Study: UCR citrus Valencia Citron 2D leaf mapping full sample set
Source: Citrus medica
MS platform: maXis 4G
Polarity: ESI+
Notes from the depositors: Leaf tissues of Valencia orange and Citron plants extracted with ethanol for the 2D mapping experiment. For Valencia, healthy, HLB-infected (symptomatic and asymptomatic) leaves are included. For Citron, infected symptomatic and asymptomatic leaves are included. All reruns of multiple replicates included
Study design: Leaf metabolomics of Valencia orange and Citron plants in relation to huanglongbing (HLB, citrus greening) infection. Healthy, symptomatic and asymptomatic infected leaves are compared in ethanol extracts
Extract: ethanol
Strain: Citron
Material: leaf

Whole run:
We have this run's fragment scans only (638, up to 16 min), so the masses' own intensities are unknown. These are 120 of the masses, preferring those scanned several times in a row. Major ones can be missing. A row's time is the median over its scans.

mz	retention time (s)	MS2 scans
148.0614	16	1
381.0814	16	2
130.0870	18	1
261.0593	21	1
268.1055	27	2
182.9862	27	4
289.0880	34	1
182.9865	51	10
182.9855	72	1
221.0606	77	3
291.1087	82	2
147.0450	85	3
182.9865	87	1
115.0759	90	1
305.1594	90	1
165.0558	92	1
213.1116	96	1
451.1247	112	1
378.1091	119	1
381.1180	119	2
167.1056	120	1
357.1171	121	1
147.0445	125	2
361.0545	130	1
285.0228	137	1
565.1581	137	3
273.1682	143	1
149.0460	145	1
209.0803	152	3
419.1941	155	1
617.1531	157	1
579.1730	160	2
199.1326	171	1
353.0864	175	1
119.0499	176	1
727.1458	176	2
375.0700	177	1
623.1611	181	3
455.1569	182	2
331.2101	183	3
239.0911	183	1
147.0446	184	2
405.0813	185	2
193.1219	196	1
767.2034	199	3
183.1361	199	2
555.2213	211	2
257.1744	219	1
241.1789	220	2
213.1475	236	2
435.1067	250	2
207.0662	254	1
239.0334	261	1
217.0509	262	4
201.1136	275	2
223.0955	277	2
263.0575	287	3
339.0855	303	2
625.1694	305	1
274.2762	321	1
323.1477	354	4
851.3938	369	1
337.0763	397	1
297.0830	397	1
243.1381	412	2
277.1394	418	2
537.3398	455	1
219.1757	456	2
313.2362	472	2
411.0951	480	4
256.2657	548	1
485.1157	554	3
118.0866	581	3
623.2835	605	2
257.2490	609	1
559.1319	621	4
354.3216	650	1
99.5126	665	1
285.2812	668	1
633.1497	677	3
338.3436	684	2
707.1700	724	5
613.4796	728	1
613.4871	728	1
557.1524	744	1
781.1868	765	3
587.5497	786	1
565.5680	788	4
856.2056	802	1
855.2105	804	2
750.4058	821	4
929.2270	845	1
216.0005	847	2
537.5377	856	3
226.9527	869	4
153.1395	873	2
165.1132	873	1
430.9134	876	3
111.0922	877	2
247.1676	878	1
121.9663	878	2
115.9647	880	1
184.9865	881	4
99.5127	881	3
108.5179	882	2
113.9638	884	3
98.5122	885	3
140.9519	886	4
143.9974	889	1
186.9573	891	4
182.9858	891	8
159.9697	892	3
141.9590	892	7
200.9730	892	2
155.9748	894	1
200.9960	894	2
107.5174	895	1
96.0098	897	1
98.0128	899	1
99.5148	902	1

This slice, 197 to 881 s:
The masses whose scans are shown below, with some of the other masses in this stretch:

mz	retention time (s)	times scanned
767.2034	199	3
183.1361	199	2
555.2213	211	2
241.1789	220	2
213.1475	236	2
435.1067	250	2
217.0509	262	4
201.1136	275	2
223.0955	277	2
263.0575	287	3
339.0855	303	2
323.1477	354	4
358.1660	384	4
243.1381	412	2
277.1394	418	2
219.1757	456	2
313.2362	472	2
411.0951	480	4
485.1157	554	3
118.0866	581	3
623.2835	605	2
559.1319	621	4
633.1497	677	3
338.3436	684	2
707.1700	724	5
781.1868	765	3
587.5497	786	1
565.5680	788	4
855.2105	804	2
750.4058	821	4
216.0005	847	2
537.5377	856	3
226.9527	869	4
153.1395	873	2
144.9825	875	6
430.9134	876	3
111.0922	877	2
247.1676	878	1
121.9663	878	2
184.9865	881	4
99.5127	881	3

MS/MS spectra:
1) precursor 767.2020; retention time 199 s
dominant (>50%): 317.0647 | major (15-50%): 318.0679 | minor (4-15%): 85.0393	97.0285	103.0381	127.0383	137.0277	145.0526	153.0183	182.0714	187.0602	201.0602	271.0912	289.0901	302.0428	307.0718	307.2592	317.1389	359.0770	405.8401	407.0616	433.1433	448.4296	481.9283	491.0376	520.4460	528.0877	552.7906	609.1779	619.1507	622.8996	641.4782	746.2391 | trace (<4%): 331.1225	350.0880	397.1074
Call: Ion formula probably C34H39O20+. Estimated probability 0.60.
Fragment ions:
- 97.0285 C5H5O2+
- 103.0381 C4H7O3+
- 127.0383 C6H7O3+
- 153.0183 C7H5O4+
- 187.0602 C8H11O5+
- 201.0602 C5H13O8+
- 289.0901 C12H17O8+
- 317.0647 C16H13O7+
- 317.1389 C18H21O5+
- 359.0770 C18H15O8+
- 407.0616 C18H15O11+
- 609.1779 C28H33O15+
- 619.1507 C25H31O18+

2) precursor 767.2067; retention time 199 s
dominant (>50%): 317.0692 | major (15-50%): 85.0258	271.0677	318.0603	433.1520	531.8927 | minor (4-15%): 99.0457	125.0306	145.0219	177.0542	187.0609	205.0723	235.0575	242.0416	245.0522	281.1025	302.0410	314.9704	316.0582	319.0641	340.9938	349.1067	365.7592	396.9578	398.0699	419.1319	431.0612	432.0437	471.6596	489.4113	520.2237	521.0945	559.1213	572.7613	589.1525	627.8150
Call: Composition C34H39O20+; not identified further. A better scan would help confirm this.

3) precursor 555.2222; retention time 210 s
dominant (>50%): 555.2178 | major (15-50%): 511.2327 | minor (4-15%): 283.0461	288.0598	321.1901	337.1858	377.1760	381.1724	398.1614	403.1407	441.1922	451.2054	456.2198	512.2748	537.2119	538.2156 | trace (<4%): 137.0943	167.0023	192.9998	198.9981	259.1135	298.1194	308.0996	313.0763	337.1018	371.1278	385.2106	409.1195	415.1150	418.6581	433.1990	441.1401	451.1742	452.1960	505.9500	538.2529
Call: Ion formula probably C28H36NaO10+. A better scan would help confirm this. Estimated probability 0.76.
Fragment ions:
- 137.0943 C7H14NaO+
- 259.1135 C10H20NaO6+
- 283.0461 C12H11O8+
- 321.1901 C15H29O7+
- 337.1018 C18H18NaO5+
- 337.1858 C15H29O8+
- 371.1278 C15H24NaO9+
- 385.2106 C25H30NaO2+
- 403.1407 C21H23O8+
- 441.1922 C25H29O7+
- 451.2054 C25H32NaO6+
- 511.2327 C27H36NaO8+
- 537.2119 C28H34NaO9+
- 555.2178 C28H36NaO10+ (precursor)

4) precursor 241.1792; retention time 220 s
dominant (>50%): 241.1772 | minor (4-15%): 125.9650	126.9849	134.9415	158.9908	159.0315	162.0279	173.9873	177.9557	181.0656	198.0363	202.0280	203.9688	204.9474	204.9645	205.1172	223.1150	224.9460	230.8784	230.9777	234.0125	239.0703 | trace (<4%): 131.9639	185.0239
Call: Composition C12H26NaO3+; not identified further. This ion alone may not settle the call.

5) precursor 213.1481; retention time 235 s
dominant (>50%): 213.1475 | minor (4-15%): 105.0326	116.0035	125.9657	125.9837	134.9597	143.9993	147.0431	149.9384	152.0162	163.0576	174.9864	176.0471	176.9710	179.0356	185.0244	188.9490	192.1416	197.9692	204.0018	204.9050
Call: Ion formula probably C12H21O3+. A better scan would help confirm this.

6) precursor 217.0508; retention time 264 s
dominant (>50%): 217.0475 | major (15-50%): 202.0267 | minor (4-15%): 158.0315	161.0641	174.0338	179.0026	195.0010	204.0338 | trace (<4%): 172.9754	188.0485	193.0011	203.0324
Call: [M+H]+ of C12H8O4; best candidate, uncertain: Bergapten, COc1c2ccoc2cc2oc(=O)ccc12. Estimated probability 0.52.
Structure candidates for C12H8O4 [M+H]+, most likely first:
- Bergapten, COc1c2ccoc2cc2oc(=O)ccc12 (52%)
- Isobergaptene, COc1cc2occc2c2oc(=O)ccc12 (5%)
- 4-methoxyfuro[2,3-f]chromen-7-one, COc1cc2oc(=O)ccc2c2occc12 (5%)
- methoxsalen, COc1c2occc2cc2ccc(=O)oc12 (4%)
- not listed (34%)

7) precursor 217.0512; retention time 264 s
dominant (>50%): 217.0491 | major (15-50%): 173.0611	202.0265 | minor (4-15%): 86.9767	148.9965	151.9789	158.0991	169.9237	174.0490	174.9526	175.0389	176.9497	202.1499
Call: Composition C12H9O4+; not identified further. A better scan would help confirm this.

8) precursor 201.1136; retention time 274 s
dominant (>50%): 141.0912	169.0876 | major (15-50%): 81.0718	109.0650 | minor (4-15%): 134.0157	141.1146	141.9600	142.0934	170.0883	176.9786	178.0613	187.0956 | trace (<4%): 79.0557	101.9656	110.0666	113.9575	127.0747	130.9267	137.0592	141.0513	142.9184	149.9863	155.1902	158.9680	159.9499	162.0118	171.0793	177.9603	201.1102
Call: C10H17O4+; most likely C10H16O4 as [M+H]+. No structure assigned. A better scan would help confirm this. Estimated probability 0.88.
Fragment ions:
- 109.0650 C7H9O+
- 141.0912 C8H13O2+
- 187.0956 C9H15O4+
- 201.1102 C10H17O4+ (precursor)
Structure candidates for C10H16O4 [M+H]+, most likely first:
- dimethyl cyclohexanedicarboxylate, COC(=O)C1CCC(C(=O)OC)CC1 (17%)
- dimethyl cyclohexane-1,1-dicarboxylate, COC(=O)C1(C(=O)OC)CCCCC1 (6%)
- dimethyl (1R,2R)-cyclohexane-1,2-dicarboxylate, COC(=O)C1CCCCC1C(=O)OC (3%)
- dimethyl 3-methylcyclopentane-1,1-dicarboxylate, COC(=O)C1(C(=O)OC)CCC(C)C1 (3%)
- not listed (71%)

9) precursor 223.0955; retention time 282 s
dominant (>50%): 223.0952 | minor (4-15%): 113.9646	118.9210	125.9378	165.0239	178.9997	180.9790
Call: Comes out with scan 8, and together they fit one molecule, C10H16O4, as [M+H]+ there and [M+Na]+ here. That would make the ion C10H16NaO4+.

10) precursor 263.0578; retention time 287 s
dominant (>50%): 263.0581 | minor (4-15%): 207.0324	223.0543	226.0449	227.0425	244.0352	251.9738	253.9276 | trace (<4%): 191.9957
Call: Likely siloxane background ion. A better scan would help confirm this. Estimated probability 0.93.

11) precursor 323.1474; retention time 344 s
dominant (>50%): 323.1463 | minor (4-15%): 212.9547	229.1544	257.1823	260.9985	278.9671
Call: Composition C15H24NaO6+; not identified further. This ion alone may not settle the call.

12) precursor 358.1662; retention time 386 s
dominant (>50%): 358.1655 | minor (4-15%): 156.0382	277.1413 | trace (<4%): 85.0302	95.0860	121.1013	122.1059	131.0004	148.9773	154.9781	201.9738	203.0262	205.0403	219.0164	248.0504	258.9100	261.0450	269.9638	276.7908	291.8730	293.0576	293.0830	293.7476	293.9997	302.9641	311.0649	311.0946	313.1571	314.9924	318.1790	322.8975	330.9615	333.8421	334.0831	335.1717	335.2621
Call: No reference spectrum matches. No confident formula.

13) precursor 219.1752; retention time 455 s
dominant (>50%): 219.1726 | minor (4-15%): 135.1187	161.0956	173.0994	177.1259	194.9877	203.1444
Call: Ion formula probably C15H23O+.

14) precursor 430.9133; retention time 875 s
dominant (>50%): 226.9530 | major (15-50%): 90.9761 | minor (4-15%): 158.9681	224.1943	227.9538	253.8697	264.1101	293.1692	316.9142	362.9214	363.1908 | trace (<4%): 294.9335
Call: Likely salt cluster ion. Estimated probability 0.80.

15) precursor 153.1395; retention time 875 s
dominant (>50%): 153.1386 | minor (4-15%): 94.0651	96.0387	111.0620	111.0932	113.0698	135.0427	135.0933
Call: Ion formula probably C9H17N2+. A better scan would help confirm this.

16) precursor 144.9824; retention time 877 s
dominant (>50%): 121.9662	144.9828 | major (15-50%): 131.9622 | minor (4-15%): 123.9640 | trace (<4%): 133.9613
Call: Likely inorganic or metal-containing ion. Estimated probability 0.80.

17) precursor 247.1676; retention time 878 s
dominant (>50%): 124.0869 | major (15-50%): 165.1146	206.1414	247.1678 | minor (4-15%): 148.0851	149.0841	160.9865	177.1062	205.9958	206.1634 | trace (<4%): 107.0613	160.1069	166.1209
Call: Composition C12H19N6+; not identified further. A better scan would help confirm this. Estimated probability 0.90.
Fragment ions:
- 124.0869 C6H10N3+
- 247.1678 C12H19N6+ (precursor)

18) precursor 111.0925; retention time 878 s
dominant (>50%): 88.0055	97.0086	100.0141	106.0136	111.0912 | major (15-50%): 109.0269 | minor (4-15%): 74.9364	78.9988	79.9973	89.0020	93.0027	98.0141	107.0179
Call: Ion formula probably C6H11N2+. A better scan would help confirm this. Much of the strong signal is not assigned to this ion.

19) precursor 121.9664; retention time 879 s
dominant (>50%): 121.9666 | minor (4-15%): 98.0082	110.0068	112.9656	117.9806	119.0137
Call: Likely inorganic or metal-containing ion. A better scan would help confirm this. Estimated probability 0.63.

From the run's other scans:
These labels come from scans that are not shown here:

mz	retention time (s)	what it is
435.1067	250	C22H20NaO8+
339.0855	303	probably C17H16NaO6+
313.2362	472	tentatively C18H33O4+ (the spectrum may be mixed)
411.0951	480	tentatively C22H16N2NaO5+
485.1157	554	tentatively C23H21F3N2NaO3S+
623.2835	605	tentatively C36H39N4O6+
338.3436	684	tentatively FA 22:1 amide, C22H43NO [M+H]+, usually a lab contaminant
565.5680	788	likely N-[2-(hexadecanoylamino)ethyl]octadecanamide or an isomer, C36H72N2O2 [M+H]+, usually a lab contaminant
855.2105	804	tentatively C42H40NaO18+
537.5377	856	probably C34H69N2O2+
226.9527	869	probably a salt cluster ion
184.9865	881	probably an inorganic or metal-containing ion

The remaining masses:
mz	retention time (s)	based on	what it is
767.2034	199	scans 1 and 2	tentatively C34H39O20+
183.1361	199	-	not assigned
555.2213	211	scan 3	tentatively C28H36NaO10+
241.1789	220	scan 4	probably C12H26NaO3+
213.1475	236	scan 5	tentatively C12H21O3+
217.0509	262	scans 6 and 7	tentatively Bergapten, C12H8O4 [M+H]+
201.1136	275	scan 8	probably C10H16O4 [M+H]+
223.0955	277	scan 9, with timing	probably [M+Na]+ of the molecule that gives 201.1136 (C10H16O4)
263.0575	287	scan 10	probably a siloxane background ion
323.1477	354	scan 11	probably C15H24NaO6+
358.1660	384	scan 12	not assigned
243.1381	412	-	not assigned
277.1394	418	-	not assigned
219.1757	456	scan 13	tentatively C15H23O+
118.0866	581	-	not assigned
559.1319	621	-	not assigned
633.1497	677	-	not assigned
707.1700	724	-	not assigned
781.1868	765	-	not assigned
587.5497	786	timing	probably [M+Na]+ of the molecule that gives 565.5680 (likely N-[2-(hexadecanoylamino)ethyl]octadecanamide or an isomer), usually a lab contaminant
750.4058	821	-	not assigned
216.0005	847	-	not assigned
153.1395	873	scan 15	tentatively C9H17N2+
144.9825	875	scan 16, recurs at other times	probably an inorganic or metal-containing ion (perhaps background, or a peak's tail)
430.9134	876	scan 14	probably a salt cluster ion
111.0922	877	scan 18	tentatively C6H11N2+ (the spectrum may be mixed)
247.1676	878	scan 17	probably C12H19N6+
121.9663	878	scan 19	probably an inorganic or metal-containing ion
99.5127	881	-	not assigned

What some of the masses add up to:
- At 275 s, 2 masses probably come from one molecule, C10H16O4: 201.1136 [M+H]+ and 223.0955 [M+Na]+.
- At 788 s, 2 masses probably come from one molecule, likely N-[2-(hexadecanoylamino)ethyl]octadecanamide or an isomer (C36H72N2O2), usually a lab contaminant: 565.5680 [M+H]+ and 587.5497 [M+Na]+.